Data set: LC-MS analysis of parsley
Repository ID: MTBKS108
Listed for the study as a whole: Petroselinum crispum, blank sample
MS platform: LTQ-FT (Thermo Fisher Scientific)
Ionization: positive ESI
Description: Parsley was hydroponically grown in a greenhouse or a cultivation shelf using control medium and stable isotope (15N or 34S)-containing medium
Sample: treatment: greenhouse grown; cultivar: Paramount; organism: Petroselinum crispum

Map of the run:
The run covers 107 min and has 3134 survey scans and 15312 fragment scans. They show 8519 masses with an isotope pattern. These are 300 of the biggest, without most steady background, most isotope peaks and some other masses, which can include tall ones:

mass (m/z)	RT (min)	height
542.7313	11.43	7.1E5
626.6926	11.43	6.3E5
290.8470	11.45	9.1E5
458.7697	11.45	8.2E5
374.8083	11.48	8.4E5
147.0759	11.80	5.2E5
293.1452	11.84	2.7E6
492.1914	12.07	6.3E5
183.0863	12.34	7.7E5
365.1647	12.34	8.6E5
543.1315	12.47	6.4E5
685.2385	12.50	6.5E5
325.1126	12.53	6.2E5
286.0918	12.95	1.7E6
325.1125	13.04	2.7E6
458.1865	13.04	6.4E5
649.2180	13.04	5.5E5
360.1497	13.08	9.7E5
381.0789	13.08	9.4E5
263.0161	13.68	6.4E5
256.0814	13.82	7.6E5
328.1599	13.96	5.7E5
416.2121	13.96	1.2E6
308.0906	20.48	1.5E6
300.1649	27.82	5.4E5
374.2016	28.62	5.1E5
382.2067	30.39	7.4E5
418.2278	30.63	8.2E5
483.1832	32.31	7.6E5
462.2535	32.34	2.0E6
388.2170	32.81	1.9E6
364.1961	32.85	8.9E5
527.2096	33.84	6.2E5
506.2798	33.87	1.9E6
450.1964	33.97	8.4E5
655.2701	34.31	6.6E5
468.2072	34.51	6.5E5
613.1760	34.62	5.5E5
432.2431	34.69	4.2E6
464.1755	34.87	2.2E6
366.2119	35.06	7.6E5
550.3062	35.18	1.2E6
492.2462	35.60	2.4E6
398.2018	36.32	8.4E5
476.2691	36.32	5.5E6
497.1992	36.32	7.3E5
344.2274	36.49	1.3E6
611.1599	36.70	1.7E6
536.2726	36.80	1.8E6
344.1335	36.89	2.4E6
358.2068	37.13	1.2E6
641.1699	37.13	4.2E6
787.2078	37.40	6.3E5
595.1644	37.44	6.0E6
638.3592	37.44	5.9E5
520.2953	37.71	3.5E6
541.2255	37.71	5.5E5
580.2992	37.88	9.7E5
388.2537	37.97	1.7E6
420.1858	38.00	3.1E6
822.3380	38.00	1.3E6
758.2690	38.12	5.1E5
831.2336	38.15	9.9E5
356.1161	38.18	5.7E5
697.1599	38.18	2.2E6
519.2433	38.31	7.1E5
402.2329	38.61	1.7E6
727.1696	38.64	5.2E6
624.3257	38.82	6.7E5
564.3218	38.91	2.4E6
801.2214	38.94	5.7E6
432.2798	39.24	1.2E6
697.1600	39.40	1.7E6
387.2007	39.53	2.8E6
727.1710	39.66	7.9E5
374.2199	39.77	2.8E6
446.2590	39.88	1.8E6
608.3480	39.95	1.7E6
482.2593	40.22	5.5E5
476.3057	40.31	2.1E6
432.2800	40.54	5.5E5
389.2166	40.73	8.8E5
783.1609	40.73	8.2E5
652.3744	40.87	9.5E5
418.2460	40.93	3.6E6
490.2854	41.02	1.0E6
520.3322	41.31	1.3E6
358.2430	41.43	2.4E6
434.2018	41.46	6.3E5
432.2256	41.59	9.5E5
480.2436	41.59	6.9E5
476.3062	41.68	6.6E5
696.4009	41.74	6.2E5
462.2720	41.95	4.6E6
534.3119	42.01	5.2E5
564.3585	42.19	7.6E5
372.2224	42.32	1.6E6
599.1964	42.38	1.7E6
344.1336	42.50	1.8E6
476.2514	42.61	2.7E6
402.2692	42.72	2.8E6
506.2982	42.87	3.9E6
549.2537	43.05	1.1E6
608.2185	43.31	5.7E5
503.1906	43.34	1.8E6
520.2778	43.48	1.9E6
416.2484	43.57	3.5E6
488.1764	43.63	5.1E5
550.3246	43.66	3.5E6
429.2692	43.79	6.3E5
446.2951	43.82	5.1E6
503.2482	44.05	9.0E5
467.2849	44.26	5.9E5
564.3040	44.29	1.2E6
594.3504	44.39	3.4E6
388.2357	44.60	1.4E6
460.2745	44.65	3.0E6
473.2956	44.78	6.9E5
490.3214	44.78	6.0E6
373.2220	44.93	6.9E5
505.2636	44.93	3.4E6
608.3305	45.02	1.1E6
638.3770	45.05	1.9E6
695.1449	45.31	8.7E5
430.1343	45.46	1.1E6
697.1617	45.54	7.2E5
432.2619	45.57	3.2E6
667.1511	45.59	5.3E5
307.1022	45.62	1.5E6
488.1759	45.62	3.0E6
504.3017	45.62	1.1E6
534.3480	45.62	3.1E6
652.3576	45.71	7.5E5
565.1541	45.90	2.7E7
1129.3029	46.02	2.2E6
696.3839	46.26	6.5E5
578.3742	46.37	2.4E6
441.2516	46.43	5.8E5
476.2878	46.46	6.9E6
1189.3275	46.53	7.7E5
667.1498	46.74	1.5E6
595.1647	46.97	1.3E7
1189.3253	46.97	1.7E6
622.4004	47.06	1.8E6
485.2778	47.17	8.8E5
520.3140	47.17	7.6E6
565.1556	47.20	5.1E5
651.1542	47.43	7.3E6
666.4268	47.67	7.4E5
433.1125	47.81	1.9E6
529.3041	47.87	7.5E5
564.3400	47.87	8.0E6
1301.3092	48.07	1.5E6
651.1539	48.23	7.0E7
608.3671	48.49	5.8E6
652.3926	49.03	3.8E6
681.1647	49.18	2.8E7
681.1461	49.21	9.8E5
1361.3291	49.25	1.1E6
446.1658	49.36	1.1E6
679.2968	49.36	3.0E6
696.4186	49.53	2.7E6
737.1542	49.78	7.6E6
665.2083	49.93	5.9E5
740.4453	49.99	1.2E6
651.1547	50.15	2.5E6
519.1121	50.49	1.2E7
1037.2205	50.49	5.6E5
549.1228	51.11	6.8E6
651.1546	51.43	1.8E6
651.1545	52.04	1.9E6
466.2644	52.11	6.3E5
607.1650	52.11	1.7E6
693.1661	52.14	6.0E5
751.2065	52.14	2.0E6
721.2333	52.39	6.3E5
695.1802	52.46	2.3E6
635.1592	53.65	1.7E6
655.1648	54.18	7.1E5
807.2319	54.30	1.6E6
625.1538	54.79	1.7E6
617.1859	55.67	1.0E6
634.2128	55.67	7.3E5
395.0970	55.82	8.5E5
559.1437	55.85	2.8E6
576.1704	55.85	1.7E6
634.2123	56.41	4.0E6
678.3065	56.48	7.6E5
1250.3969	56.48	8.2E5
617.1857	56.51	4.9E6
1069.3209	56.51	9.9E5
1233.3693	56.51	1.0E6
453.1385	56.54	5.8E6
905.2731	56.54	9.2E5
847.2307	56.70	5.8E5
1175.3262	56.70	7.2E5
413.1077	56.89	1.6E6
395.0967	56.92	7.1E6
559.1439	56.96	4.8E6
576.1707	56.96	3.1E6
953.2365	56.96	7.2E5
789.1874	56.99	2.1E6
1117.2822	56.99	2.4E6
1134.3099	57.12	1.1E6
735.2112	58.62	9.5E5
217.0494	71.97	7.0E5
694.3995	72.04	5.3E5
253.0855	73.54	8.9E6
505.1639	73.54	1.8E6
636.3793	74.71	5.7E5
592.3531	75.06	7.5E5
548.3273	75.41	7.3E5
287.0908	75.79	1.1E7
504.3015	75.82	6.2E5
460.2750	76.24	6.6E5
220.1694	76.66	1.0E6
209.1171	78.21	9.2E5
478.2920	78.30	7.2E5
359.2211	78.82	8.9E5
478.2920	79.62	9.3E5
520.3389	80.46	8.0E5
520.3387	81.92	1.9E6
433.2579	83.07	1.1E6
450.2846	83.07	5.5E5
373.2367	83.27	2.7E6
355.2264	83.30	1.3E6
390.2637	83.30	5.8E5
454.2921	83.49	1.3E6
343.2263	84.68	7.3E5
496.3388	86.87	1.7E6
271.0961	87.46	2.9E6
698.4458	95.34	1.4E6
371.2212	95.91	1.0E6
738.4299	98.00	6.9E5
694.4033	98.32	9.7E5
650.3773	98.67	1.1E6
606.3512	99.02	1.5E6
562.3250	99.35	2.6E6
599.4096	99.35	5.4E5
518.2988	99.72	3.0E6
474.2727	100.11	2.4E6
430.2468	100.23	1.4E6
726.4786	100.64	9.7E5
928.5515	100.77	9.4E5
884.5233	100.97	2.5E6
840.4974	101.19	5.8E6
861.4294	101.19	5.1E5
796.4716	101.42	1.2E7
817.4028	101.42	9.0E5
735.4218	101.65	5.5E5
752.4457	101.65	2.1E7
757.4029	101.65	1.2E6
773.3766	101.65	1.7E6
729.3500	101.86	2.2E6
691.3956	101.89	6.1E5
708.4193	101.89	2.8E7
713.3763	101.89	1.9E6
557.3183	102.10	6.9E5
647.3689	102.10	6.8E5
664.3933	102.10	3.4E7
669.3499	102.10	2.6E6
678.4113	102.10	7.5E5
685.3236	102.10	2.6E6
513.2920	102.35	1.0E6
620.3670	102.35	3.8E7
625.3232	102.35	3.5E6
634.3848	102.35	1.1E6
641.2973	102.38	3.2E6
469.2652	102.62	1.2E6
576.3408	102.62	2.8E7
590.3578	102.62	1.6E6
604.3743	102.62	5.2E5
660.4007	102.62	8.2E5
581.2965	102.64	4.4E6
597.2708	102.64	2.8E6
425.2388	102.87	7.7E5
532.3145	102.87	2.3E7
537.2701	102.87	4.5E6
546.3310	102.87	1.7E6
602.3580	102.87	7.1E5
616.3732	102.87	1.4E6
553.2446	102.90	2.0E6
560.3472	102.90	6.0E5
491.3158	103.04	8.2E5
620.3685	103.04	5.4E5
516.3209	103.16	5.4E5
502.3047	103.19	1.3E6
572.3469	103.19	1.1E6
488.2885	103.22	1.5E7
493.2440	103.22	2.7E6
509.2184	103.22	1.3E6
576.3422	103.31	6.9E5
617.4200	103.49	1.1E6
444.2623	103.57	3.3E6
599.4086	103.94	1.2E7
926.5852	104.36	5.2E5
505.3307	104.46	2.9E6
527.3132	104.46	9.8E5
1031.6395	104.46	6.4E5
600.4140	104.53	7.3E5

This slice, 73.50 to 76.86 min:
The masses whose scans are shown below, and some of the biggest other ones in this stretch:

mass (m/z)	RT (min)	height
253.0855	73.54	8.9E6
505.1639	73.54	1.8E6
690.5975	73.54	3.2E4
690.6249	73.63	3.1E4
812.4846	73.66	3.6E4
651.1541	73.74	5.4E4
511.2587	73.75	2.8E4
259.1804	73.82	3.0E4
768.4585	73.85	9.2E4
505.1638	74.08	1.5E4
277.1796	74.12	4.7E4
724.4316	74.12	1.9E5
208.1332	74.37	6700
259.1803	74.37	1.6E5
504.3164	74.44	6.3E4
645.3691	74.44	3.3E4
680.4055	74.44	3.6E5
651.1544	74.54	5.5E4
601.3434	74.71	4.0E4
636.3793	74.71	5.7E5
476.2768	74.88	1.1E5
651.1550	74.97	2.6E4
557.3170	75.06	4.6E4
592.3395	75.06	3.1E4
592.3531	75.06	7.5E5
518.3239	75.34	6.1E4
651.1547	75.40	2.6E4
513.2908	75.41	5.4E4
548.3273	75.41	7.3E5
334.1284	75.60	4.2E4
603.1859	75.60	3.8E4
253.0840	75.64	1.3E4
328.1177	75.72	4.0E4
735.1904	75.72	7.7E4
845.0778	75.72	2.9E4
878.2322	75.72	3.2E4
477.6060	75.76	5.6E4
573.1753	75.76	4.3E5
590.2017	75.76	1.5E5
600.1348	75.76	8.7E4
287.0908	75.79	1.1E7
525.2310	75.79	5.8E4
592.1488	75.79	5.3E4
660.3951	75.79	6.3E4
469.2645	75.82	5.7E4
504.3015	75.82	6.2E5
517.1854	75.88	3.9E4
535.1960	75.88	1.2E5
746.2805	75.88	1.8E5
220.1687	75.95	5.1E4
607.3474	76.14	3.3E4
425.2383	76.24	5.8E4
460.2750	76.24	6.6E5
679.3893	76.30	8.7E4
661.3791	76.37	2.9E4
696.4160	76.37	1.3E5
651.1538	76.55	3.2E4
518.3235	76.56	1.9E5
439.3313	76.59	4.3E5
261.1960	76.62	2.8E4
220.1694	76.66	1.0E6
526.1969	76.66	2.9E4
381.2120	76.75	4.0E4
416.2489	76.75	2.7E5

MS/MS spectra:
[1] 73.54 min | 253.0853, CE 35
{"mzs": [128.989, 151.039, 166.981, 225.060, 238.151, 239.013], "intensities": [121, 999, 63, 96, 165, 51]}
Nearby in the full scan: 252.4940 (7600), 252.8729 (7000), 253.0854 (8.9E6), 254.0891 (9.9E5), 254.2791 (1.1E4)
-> Ranked ion formulas (unconfirmed): C16H13O3+, score 0.08.

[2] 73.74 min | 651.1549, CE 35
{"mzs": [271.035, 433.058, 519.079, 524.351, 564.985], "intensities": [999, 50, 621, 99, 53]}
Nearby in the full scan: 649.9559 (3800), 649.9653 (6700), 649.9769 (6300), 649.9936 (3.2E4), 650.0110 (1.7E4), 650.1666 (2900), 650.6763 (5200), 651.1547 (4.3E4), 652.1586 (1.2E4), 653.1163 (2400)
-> Ranked ion formulas (unconfirmed): C23H32N4O16P+, score 0.14.

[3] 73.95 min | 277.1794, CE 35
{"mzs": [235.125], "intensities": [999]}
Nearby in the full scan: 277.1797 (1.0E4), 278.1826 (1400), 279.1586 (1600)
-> Ion formula probably C17H25O3+. This scan alone may not settle the call. Much of the strong signal is not assigned to this ion.

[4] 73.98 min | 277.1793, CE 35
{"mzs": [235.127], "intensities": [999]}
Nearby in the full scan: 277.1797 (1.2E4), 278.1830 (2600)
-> Ion formula probably C17H25O3+. This scan alone may not settle the call. Much of the strong signal is not assigned to this ion.

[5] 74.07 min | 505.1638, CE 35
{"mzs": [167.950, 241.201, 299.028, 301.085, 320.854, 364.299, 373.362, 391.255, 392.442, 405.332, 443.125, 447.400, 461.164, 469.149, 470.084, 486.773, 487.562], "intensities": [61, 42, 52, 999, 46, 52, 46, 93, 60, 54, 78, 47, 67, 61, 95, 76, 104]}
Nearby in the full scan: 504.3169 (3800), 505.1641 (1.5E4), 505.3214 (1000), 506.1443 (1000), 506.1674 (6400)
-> Ion formula probably C32H25O6+. (p = 0.54).
Fragment ions:
  301.085 = C20H13O3+

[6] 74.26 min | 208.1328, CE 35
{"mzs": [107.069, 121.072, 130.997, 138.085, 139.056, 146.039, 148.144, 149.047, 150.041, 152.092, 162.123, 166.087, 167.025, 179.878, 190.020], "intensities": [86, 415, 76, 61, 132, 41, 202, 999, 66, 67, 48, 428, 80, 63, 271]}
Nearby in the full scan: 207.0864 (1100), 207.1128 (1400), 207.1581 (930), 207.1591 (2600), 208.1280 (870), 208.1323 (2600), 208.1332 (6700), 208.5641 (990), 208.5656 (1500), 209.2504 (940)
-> Ion formula probably C12H18NO2+. The spectrum may be mixed.

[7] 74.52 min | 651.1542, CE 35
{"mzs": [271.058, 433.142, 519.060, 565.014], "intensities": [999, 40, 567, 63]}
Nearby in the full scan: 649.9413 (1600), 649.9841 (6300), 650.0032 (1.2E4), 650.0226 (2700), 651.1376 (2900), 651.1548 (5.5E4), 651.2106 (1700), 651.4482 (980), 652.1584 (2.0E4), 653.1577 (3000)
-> Ranked ion formulas (unconfirmed): C23H32N4O16P+, score 0.09.

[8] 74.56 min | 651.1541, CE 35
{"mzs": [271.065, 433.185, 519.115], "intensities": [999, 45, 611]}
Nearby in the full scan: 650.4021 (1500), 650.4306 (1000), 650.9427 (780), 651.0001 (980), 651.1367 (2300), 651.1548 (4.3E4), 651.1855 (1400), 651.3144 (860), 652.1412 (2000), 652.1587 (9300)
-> Ion formula probably C29H31O17+. (p = 0.69).
Chance of each structure for C29H30O17 [M+H]+:
  Malonylapiin, O=C(O)CC(=O)OCC1OC(Oc2cc(O)c3c(=O)cc(-c4ccc(O)cc4)oc3c2)C(OC2OCC(O)(CO)C2O)C(O)C1O: 16%
  Apigenin 7-O-(6''-malonyl-apiosyl-glucoside), O=C(O)CC(=O)OCC1OC(OCC2OC(Oc3cc(O)c4c(=O)cc(-c5ccc(O)cc5)oc4c3)C(O)C(O)C2O)C(O)C1O: 3%
  something else: 81%
Fragment ions:
  519.115 = C24H23O13+
  271.065 = C8H15O10+

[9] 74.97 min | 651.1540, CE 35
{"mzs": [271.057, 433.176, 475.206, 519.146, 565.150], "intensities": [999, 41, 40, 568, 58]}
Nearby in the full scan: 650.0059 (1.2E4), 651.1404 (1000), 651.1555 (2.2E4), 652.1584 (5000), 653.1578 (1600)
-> Ranked ion formulas (unconfirmed): C33H33O10P2+, score 0.33.

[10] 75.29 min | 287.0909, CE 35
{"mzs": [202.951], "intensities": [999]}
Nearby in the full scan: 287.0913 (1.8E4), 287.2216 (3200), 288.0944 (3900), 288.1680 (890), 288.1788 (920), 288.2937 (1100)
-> Ion formula probably C16H15O5+. This scan alone may not settle the call. Much of the strong signal is not assigned to this ion.

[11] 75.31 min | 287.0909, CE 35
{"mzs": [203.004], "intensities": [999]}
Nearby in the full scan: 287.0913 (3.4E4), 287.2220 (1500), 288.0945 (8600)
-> Ion formula probably C16H15O5+. This scan alone may not settle the call. Much of the strong signal is not assigned to this ion.

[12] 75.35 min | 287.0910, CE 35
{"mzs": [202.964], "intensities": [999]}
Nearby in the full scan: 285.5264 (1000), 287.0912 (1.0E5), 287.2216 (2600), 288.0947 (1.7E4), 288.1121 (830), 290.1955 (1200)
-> Ion formula probably C16H15O5+. This scan alone may not settle the call. Much of the strong signal is not assigned to this ion.

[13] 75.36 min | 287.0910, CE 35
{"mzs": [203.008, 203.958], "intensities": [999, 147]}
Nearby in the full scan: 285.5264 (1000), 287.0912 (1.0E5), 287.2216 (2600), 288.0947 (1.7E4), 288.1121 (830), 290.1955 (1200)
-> Ion formula probably C16H15O5+. This scan alone may not settle the call. Much of the strong signal is not assigned to this ion.

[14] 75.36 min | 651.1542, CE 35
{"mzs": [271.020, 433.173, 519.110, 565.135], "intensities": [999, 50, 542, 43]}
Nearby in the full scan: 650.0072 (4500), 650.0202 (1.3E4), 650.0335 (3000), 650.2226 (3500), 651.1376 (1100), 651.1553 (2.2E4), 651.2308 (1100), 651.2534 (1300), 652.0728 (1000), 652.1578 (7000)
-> Ranked ion formulas (unconfirmed): C23H32N4O16P+, score 0.15. Mass differences fit C5H8O4 to 519.110.

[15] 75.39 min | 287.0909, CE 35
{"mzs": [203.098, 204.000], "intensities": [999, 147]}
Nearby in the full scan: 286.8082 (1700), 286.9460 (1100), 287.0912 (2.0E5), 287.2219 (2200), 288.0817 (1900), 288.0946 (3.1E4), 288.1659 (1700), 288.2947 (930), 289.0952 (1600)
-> Ion formula probably C16H15O5+. This scan alone may not settle the call. Much of the strong signal is not assigned to this ion.

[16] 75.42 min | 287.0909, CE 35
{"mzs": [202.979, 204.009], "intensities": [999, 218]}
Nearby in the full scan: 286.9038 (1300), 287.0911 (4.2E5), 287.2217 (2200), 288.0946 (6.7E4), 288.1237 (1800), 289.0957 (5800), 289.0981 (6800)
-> Ion formula probably C16H15O5+. This scan alone may not settle the call. Much of the strong signal is not assigned to this ion.

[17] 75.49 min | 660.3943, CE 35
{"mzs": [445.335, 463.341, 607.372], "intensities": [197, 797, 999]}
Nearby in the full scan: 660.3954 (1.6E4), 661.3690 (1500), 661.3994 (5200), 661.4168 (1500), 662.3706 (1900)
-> Ranked ion formulas (unconfirmed): C33H58NO12+, score 0.57.

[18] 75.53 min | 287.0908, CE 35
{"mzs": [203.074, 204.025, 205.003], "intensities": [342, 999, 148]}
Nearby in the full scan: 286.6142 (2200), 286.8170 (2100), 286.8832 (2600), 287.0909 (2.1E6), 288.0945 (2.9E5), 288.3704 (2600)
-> Ion formula probably C16H15O5+. This scan alone may not settle the call. Much of the strong signal is not assigned to this ion.

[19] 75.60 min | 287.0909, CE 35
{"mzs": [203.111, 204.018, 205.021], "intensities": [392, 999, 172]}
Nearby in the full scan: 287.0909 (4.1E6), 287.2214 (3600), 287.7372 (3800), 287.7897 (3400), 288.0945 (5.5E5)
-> Ion formula probably C16H15O5+. This scan alone may not settle the call. Much of the strong signal is not assigned to this ion.

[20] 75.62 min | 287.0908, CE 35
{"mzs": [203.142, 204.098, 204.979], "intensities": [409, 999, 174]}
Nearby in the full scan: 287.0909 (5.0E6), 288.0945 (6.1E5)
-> Ion formula probably C16H15O5+. This scan alone may not settle the call. Much of the strong signal is not assigned to this ion.

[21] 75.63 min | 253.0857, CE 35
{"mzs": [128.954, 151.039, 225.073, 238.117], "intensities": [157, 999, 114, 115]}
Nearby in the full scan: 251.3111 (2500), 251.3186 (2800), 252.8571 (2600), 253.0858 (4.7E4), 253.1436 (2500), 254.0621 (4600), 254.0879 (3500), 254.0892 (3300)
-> Ranked ion formulas (unconfirmed): C16H13O3+, score 0.14.

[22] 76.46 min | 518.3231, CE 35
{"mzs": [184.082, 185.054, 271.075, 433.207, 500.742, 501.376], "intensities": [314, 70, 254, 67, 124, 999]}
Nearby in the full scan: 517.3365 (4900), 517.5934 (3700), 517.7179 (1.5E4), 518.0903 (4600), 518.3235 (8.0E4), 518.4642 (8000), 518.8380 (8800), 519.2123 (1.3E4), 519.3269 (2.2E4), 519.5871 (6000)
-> Ion formula probably C26H49NO7P+. This scan alone may not settle the call. Much of the strong signal is not assigned to this ion.

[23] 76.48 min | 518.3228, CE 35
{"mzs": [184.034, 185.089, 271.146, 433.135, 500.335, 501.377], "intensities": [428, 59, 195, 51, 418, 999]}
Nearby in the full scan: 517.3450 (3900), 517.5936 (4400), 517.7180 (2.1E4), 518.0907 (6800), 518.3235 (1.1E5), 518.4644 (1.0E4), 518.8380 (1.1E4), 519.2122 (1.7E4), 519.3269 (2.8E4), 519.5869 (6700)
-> Ion formula probably C26H49NO7P+. This scan alone may not settle the call. Much of the strong signal is not assigned to this ion.

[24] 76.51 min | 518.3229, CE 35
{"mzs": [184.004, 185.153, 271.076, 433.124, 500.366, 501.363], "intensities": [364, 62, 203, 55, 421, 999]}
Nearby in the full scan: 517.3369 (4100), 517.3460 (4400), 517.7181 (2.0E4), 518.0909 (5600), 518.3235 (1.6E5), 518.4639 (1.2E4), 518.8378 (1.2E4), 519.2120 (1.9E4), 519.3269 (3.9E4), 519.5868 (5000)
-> Ion formula probably C26H49NO7P+. This scan alone may not settle the call. Much of the strong signal is not assigned to this ion.

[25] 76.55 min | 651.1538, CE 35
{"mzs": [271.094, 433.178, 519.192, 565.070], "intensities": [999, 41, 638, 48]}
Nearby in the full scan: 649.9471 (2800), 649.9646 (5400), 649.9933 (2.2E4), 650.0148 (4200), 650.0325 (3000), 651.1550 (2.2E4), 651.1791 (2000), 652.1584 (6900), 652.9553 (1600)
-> Ranked ion formulas (unconfirmed): C23H32N4O16P+, score 0.13.

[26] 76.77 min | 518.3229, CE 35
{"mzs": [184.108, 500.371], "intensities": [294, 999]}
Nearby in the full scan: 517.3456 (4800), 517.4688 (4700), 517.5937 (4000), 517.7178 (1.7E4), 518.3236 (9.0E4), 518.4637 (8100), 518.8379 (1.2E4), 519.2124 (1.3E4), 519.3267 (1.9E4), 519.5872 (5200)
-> Ion formula probably C26H49NO7P+. This scan alone may not settle the call. Much of the strong signal is not assigned to this ion.

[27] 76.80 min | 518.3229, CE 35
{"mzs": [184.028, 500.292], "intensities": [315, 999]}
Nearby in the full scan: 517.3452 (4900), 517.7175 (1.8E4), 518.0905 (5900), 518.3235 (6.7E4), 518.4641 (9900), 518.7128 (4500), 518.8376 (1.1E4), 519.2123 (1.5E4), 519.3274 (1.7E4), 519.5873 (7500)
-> Ion formula probably C26H49NO7P+. This scan alone may not settle the call.

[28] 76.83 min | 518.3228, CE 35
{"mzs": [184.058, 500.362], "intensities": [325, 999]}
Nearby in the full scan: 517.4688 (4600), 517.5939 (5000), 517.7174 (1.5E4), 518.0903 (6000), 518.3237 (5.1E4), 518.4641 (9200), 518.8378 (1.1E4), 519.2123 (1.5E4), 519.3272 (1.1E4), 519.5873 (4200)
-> Ion formula probably C26H49NO7P+. This scan alone may not settle the call. Much of the strong signal is not assigned to this ion.

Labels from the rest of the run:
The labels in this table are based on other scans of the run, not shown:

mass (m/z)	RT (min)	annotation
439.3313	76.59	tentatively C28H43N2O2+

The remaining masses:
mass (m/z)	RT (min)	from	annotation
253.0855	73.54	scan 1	unknown
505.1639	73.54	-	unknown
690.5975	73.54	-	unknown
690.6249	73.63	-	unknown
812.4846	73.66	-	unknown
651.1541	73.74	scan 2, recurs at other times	unknown (perhaps background, or a peak's tail)
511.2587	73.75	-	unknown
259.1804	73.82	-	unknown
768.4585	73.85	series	likely an ethoxylated polymer, one of a series 44.026 Da apart in neutral mass
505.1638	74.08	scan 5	tentatively C32H25O6+
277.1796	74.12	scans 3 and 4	tentatively C17H25O3+ (the spectrum may be mixed)
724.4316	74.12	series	likely an ethoxylated polymer, one of a series 44.026 Da apart in neutral mass
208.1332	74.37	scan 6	tentatively C12H18NO2+ (the spectrum may be mixed)
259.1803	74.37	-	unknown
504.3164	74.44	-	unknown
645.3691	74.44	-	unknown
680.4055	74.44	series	likely an ethoxylated polymer, one of a series 44.026 Da apart in neutral mass
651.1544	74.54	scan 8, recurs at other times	tentatively C29H31O17+ (perhaps background, or a peak's tail)
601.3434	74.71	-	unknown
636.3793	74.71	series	likely an ethoxylated polymer, one of a series 44.026 Da apart in neutral mass
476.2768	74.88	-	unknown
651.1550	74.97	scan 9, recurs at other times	unknown (perhaps background, or a peak's tail)
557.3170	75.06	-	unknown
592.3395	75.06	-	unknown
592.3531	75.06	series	likely an ethoxylated polymer, one of a series 44.026 Da apart in neutral mass
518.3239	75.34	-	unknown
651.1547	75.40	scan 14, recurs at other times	unknown (perhaps background, or a peak's tail)
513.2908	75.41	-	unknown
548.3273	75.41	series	likely an ethoxylated polymer, one of a series 44.026 Da apart in neutral mass
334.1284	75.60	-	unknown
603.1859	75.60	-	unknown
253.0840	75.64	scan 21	unknown
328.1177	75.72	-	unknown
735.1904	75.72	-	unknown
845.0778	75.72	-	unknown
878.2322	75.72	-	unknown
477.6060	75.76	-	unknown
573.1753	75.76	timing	probably [2M+H]+ of the molecule that gives 287.0908 (tentatively C16H14O5)
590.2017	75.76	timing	probably [2M+NH4]+ of the molecule that gives 287.0908 (tentatively C16H14O5)
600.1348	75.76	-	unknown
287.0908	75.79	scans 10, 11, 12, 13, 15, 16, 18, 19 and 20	tentatively C16H15O5+ (the spectrum may be mixed), which with 573.1753 and 590.2017 fits [M+H]+ of C16H14O5
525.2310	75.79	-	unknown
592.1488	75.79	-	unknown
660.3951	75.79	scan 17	unknown
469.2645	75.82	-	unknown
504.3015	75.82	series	likely an ethoxylated polymer, one of a series 44.026 Da apart in neutral mass
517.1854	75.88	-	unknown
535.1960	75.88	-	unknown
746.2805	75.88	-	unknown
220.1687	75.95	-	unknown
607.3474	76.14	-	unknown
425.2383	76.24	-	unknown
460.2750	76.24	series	likely an ethoxylated polymer, one of a series 44.026 Da apart in neutral mass
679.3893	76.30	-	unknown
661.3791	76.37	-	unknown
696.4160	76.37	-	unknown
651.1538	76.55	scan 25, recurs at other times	unknown (perhaps background, or a peak's tail)
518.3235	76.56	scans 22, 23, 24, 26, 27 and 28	tentatively C26H49NO7P+ (the spectrum may be mixed)
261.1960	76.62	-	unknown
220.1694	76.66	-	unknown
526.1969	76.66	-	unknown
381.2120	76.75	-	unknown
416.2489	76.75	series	likely an ethoxylated polymer, one of a series 44.026 Da apart in neutral mass

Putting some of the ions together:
- At 75.79 min, 3 masses probably come from one molecule, C16H14O5: 287.0908 [M+H]+, 573.1753 [2M+H]+ and 590.2017 [2M+NH4]+.